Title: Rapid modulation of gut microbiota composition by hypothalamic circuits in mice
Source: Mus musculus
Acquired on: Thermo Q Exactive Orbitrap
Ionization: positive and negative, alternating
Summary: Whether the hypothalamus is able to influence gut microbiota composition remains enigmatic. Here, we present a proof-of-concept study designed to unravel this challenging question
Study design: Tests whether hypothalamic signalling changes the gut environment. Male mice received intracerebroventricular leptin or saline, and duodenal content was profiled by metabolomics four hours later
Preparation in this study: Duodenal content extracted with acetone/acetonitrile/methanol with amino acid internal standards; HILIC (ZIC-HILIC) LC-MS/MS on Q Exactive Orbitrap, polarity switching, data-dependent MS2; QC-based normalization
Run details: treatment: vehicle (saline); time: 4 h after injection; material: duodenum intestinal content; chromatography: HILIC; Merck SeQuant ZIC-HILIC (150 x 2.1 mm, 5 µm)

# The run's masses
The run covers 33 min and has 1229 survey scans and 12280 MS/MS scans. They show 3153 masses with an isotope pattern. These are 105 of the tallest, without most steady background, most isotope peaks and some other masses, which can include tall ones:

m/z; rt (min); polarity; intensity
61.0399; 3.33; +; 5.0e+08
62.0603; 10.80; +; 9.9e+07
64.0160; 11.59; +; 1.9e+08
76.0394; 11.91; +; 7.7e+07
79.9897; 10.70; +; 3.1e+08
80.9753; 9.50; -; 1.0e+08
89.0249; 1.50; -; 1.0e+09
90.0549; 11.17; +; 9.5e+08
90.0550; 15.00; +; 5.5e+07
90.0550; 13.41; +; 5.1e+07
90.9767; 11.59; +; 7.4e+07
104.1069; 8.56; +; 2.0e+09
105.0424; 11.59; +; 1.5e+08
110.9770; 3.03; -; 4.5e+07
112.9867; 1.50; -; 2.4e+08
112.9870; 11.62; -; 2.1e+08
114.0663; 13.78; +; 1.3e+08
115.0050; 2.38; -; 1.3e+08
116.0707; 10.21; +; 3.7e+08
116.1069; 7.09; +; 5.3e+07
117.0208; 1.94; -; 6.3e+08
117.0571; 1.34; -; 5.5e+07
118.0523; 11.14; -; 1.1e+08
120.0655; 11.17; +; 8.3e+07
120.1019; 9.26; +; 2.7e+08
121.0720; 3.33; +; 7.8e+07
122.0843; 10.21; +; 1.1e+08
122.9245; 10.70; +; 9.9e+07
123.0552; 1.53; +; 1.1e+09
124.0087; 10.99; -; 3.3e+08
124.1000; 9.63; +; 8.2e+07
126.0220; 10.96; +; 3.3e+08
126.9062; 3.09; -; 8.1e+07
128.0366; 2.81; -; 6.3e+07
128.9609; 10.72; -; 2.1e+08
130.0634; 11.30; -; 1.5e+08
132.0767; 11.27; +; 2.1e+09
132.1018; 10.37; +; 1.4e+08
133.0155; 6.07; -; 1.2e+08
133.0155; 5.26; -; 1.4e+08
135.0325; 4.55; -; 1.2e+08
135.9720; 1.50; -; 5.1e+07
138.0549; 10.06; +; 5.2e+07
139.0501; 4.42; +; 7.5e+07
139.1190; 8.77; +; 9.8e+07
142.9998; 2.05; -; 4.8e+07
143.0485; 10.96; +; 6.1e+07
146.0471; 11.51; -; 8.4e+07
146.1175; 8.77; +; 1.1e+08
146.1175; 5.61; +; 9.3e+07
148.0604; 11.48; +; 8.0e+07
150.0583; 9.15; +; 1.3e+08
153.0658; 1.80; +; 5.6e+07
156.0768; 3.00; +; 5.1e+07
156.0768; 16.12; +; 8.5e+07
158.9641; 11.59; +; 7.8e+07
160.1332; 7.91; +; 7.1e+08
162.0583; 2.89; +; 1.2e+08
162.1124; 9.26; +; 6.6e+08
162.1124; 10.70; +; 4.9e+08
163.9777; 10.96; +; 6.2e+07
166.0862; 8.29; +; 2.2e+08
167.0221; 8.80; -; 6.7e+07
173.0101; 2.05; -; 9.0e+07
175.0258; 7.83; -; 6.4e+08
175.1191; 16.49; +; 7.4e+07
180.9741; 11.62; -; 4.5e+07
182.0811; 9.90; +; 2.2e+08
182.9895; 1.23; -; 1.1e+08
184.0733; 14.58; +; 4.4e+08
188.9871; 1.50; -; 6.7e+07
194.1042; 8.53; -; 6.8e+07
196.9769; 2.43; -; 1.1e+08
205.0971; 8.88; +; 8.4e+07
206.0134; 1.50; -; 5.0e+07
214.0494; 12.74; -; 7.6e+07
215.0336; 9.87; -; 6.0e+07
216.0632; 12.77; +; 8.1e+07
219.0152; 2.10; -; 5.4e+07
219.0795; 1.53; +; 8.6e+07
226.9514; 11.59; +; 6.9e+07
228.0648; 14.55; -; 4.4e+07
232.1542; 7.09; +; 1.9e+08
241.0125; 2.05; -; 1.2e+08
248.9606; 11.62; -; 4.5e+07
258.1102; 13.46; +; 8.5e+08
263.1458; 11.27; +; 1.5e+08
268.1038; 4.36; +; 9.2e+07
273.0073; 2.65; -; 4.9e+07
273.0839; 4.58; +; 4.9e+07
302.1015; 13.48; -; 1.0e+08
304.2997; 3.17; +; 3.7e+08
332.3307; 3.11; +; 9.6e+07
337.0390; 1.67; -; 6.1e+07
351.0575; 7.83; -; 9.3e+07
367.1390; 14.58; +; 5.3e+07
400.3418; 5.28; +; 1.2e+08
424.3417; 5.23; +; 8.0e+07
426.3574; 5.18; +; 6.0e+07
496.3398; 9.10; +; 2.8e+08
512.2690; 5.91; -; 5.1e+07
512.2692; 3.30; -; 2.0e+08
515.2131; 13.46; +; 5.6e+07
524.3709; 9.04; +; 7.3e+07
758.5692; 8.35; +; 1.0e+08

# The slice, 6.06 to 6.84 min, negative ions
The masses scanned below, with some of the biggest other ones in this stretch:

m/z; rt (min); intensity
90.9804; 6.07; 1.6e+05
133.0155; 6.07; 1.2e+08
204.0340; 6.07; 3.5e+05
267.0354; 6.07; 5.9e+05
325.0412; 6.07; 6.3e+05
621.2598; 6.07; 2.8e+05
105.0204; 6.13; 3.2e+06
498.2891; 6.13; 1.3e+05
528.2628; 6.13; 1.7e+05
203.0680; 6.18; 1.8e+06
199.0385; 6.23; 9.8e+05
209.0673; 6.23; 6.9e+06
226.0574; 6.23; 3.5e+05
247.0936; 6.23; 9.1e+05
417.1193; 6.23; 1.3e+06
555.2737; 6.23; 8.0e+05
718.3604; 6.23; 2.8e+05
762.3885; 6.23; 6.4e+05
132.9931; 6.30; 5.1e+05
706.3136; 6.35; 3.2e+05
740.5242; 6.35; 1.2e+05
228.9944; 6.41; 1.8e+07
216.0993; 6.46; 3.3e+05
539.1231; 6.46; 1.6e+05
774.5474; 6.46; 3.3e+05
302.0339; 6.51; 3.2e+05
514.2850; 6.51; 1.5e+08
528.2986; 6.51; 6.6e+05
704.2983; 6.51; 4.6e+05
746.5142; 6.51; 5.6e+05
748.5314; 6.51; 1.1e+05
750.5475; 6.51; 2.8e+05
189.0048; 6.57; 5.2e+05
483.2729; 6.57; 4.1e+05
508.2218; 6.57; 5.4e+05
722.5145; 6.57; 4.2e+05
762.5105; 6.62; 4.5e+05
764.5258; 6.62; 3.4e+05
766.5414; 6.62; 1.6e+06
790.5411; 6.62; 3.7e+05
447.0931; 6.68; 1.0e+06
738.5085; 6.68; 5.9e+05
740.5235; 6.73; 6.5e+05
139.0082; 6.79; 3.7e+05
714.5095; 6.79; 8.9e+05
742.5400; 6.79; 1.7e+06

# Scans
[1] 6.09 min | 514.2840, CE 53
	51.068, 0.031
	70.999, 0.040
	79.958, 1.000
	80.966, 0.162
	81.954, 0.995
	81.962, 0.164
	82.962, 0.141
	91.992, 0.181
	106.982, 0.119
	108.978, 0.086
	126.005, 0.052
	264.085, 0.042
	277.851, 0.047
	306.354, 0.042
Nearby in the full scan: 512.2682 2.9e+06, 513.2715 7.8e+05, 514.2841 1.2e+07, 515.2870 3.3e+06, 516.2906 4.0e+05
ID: Likely Taurocholic acid, CC(CCC(=O)NCCS(=O)(=O)O)C1CCC2C3C(O)CC4CC(O)CCC4(C)C3CC(O)C12C or a close isomer (C26H45NO7S, [M-H]-).

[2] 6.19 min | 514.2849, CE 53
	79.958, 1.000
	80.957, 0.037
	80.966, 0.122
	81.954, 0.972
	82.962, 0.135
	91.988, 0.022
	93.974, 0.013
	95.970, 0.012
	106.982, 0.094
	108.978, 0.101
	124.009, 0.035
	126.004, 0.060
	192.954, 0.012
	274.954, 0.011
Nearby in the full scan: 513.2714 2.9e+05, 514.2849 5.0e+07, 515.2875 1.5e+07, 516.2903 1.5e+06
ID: C26H44NO7S-; most likely C26H45NO7S as [M-H]-. No structure assigned. Estimated probability 0.85.
Peak formulas, by exact mass:
m/z 80.966 HO3S-
m/z 126.004 CH4NO6-
Ranked candidates for C26H45NO7S [M-H]-:
taurohyocholic acid, CC(CCC(=O)NCCS(=O)(=O)O)C1CCC2C3C(O)C(O)C4CC(O)CCC4(C)C3CCC12C, p=0.07
Taurocholic acid, CC(CCC(=O)NCCS(=O)(=O)O)C1CCC2C3C(O)CC4CC(O)CCC4(C)C3CC(O)C12C, p=0.06
CC(CCC(=O)NCCS(=O)(=O)O)C1CCC2C3(O)CCC4CC(O)CCC4(C)C3CC(O)C12C, p=0.04
not listed, p=0.83

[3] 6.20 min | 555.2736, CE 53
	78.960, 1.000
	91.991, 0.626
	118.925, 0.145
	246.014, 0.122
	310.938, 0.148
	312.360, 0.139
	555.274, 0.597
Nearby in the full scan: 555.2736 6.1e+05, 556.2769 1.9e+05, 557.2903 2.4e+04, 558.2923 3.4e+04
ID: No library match. Ranked ion formulas (unconfirmed): C28H44O9P-, score 0.30.

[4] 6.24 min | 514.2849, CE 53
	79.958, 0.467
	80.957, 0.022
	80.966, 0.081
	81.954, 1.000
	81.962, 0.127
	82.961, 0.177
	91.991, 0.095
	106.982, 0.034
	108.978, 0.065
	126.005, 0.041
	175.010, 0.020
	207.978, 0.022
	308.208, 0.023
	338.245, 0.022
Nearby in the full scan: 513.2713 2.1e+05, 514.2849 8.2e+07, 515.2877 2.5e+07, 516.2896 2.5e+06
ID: Best ion formula, uncertain: C26H44NO7S-. Some main peaks are unassigned, so the spectrum may be mixed.

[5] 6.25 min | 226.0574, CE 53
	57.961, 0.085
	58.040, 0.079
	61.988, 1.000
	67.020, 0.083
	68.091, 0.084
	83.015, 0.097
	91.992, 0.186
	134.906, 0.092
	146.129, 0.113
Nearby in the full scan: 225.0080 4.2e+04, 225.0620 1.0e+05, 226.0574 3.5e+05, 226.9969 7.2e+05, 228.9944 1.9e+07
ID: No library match. Ranked ion formulas (unconfirmed): C6H12NO8-, score 0.09.

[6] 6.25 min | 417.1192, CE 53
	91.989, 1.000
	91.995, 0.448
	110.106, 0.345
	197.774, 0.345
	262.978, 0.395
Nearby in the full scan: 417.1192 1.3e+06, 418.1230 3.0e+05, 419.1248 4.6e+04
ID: Best ion formula, uncertain: C21H21O9-. Some main peaks are unassigned, so the spectrum may be mixed.

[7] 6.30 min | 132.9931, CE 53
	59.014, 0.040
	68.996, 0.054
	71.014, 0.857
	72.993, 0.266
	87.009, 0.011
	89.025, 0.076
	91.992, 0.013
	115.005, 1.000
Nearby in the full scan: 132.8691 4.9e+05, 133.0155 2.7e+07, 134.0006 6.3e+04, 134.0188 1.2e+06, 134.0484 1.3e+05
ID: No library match. No formula scored well. Low-mass fragments fit 71.014 C3H3O2-. The spectrum may be mixed.

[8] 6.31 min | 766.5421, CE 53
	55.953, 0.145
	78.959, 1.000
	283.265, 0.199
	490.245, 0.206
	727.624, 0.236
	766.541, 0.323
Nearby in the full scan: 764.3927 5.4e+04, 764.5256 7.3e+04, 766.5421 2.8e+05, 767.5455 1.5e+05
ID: Best ion formula, uncertain: C43H77NO8P-. This scan alone may not settle the call. Estimated probability 0.80.
Peak formulas, by exact mass:
m/z 78.959 O3P-
m/z 283.265 C18H35O2-
m/z 766.541 precursor

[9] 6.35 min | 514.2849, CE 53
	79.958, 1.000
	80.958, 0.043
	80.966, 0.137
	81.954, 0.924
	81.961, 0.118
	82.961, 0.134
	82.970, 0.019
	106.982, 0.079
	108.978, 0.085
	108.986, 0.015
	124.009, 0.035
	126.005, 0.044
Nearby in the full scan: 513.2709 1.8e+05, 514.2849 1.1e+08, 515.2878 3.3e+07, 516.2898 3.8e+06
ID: Likely Taurocholic acid, CC(CCC(=O)NCCS(=O)(=O)O)C1CCC2C3C(O)CC4CC(O)CCC4(C)C3CC(O)C12C or a close isomer (C26H45NO7S, [M-H]-). Some main peaks are unassigned, so the spectrum may be mixed.

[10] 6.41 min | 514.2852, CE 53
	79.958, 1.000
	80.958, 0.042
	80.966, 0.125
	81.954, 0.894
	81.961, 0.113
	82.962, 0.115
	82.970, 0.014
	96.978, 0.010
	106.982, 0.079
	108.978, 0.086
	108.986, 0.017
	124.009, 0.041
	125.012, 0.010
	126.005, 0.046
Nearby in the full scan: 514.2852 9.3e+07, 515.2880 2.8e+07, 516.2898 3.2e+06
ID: C26H44NO7S-; most likely C26H45NO7S as [M-H]-. No structure assigned. Estimated probability 0.85.
Peak formulas, by exact mass:
m/z 80.966 HO3S-
m/z 126.005 CH4NO6-
Ranked candidates for C26H45NO7S [M-H]-:
taurohyocholic acid, CC(CCC(=O)NCCS(=O)(=O)O)C1CCC2C3C(O)C(O)C4CC(O)CCC4(C)C3CCC12C, p=0.07
Taurocholic acid, CC(CCC(=O)NCCS(=O)(=O)O)C1CCC2C3C(O)CC4CC(O)CCC4(C)C3CC(O)C12C, p=0.06
CC(CCC(=O)NCCS(=O)(=O)O)C1CCC2C3(O)CCC4CC(O)CCC4(C)C3CC(O)C12C, p=0.04
not listed, p=0.83

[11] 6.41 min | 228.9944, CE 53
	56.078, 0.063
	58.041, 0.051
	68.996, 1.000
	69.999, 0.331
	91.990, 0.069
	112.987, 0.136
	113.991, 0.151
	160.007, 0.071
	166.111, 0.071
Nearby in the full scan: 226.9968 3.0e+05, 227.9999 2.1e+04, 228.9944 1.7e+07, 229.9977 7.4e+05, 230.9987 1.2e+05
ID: Ion formula C4H3F6O4-; adduct and structure open. This scan alone may not settle the call. Estimated probability 0.97.
Peak formulas, by exact mass:
m/z 68.996 CF3-

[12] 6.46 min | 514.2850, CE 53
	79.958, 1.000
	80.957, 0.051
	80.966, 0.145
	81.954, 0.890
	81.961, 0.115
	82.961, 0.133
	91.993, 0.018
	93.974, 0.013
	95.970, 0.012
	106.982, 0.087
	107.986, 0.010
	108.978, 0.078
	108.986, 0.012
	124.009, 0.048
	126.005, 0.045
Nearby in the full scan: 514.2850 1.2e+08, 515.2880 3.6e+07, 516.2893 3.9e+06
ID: C26H44NO7S-; most likely C26H45NO7S as [M-H]-. No structure assigned. Estimated probability 0.85. Class: Steroids and steroid derivatives.
Peak formulas, by exact mass:
m/z 80.966 HO3S-
m/z 126.005 CH4NO6-
Ranked candidates for C26H45NO7S [M-H]-:
taurohyocholic acid, CC(CCC(=O)NCCS(=O)(=O)O)C1CCC2C3C(O)C(O)C4CC(O)CCC4(C)C3CCC12C, p=0.07
Taurocholic acid, CC(CCC(=O)NCCS(=O)(=O)O)C1CCC2C3C(O)CC4CC(O)CCC4(C)C3CC(O)C12C, p=0.06
CC(CCC(=O)NCCS(=O)(=O)O)C1CCC2C3(O)CCC4CC(O)CCC4(C)C3CC(O)C12C, p=0.04
not listed, p=0.83

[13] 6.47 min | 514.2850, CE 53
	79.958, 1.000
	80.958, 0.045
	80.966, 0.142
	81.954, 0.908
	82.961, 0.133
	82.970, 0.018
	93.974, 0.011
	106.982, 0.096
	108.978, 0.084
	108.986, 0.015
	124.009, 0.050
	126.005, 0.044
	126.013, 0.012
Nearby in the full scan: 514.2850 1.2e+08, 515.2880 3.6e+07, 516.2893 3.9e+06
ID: C26H44NO7S-; most likely C26H45NO7S as [M-H]-. No structure assigned. Estimated probability 0.85.
Peak formulas, by exact mass:
m/z 80.966 HO3S-
m/z 126.005 CH4NO6-
Ranked candidates for C26H45NO7S [M-H]-:
taurohyocholic acid, CC(CCC(=O)NCCS(=O)(=O)O)C1CCC2C3C(O)C(O)C4CC(O)CCC4(C)C3CCC12C, p=0.07
Taurocholic acid, CC(CCC(=O)NCCS(=O)(=O)O)C1CCC2C3C(O)CC4CC(O)CCC4(C)C3CC(O)C12C, p=0.06
CC(CCC(=O)NCCS(=O)(=O)O)C1CCC2C3(O)CCC4CC(O)CCC4(C)C3CC(O)C12C, p=0.04
not listed, p=0.83

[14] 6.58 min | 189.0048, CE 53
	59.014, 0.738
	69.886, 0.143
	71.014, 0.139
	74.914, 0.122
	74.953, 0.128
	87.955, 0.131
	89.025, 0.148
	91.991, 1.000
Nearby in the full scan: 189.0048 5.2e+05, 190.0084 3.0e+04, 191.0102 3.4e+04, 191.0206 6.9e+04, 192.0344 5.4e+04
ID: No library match. No formula scored well. Low-mass fragments fit 71.014 C3H3O2-, 59.014 C2H3O2-.

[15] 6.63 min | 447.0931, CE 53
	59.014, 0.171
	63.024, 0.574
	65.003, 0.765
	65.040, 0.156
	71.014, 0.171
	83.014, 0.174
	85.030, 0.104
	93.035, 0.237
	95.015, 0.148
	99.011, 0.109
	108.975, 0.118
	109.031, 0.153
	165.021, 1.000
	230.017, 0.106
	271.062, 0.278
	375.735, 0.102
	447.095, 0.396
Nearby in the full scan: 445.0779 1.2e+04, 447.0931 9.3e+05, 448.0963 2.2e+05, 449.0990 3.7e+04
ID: C21H19O11-; most likely C21H20O11 as [M-H]-. No structure assigned. Estimated probability 0.87.
Peak formulas, by exact mass:
m/z 59.014 C2H3O2-
m/z 63.024 C5H3-
m/z 65.003 C4HO-
m/z 65.040 C5H5-
m/z 71.014 C3H3O2-
m/z 83.014 C4H3O2-
m/z 85.030 C4H5O2-
m/z 93.035 C6H5O-
m/z 95.015 C5H3O2-
m/z 271.062 C15H11O5-
m/z 447.095 precursor
Ranked candidates for C21H20O11 [M-H]-:
Naringenin 4'-O-glucuronide, O=C1CC(c2ccc(OC3OC(C(=O)O)C(O)C(O)C3O)cc2)Oc2cc(O)cc(O)c21, p=0.19
O=C1c2c(O)cc(O)cc2OCC1c1ccc(OC2OC(C(=O)O)C(O)C(O)C2O)cc1 (in silico), p=0.03
not listed, p=0.78

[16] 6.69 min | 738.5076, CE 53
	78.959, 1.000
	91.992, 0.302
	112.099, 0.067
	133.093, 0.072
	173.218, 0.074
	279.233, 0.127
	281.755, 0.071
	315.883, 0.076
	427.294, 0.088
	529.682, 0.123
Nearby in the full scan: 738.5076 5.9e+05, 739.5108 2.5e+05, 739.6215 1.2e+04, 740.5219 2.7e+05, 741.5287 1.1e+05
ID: Best ion formula, uncertain: C41H73NO8P-. This scan alone may not settle the call. Estimated probability 0.81.
Peak formulas, by exact mass:
m/z 78.959 O3P-
m/z 279.233 C18H31O2-

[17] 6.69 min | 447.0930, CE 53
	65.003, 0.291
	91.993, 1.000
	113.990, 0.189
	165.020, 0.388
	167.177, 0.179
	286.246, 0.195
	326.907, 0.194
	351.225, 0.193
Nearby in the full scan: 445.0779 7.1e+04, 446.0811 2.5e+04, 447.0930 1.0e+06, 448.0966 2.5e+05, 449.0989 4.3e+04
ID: Ion formula C21H19O11-; adduct and structure open. This scan alone may not settle the call. Some main peaks are unassigned, so the spectrum may be mixed.

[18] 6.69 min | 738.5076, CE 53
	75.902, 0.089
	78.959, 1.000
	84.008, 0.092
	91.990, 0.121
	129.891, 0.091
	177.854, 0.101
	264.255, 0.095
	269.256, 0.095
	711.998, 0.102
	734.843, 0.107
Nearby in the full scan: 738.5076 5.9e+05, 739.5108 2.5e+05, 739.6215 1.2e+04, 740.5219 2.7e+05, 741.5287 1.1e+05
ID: Best ion formula, uncertain: C41H73NO8P-. Estimated probability 0.75.
Peak formulas, by exact mass:
m/z 78.959 O3P-
m/z 84.008 C3H2NO2-

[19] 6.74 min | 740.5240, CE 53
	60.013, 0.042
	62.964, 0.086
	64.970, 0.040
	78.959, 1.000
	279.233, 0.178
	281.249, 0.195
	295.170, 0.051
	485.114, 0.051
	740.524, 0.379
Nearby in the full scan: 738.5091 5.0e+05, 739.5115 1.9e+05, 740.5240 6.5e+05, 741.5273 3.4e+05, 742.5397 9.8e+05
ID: Best ion formula, uncertain: C41H75NO8P-. Estimated probability 0.54.
Peak formulas, by exact mass:
m/z 78.959 O3P-
m/z 279.233 C18H31O2-
m/z 281.249 C18H33O2-
m/z 295.170 C20H23O2-
m/z 740.524 precursor

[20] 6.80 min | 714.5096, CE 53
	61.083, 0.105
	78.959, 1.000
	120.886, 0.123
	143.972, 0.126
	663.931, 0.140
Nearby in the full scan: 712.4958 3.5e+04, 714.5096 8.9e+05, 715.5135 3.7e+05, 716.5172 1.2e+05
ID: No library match. Ranked ion formulas (unconfirmed): C39H73NO8P-, score 0.12.

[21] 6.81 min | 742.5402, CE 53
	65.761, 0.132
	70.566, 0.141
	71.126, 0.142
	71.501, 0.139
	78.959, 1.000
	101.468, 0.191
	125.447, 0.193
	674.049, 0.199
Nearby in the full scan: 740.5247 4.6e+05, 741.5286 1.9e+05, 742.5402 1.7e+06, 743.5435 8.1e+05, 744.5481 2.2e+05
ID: Best ion formula, uncertain: C41H77NO8P-. This scan alone may not settle the call. Some main peaks are unassigned, so the spectrum may be mixed.

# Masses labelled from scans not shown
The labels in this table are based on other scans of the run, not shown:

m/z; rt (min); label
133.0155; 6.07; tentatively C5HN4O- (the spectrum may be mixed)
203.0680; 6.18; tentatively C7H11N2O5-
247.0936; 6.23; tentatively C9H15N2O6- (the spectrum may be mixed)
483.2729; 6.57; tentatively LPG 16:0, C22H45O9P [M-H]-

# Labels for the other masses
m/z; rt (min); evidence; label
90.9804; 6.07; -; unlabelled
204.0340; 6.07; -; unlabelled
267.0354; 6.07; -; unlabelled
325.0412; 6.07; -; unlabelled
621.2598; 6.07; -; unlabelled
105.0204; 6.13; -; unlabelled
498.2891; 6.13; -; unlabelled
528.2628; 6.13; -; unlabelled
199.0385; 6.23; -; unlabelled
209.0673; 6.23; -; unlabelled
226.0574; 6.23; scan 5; unlabelled
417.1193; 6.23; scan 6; tentatively C21H21O9- (the spectrum may be mixed)
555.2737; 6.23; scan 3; unlabelled
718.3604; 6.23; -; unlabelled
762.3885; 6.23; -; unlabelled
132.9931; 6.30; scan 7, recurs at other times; unlabelled (perhaps background, or a peak's tail)
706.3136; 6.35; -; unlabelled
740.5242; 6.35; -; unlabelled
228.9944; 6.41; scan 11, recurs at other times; probably C4H3F6O4- (perhaps background, or a peak's tail)
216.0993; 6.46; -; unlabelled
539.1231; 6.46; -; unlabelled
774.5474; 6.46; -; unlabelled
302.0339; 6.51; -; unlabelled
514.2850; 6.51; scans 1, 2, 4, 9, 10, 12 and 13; likely Taurocholic acid or an isomer, C26H45NO7S [M-H]-
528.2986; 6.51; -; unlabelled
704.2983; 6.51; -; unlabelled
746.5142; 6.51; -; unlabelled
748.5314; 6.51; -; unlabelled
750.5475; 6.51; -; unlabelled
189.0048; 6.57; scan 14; unlabelled
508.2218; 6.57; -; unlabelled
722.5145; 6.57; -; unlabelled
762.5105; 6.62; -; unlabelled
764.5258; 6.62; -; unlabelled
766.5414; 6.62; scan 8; tentatively C43H77NO8P-
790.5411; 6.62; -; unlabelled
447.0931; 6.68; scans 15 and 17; probably C21H20O11 [M-H]-
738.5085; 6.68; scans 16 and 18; tentatively C41H73NO8P-
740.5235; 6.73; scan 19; tentatively C41H75NO8P-
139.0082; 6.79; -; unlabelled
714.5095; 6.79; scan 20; unlabelled
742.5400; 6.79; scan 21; tentatively C41H77NO8P- (the spectrum may be mixed)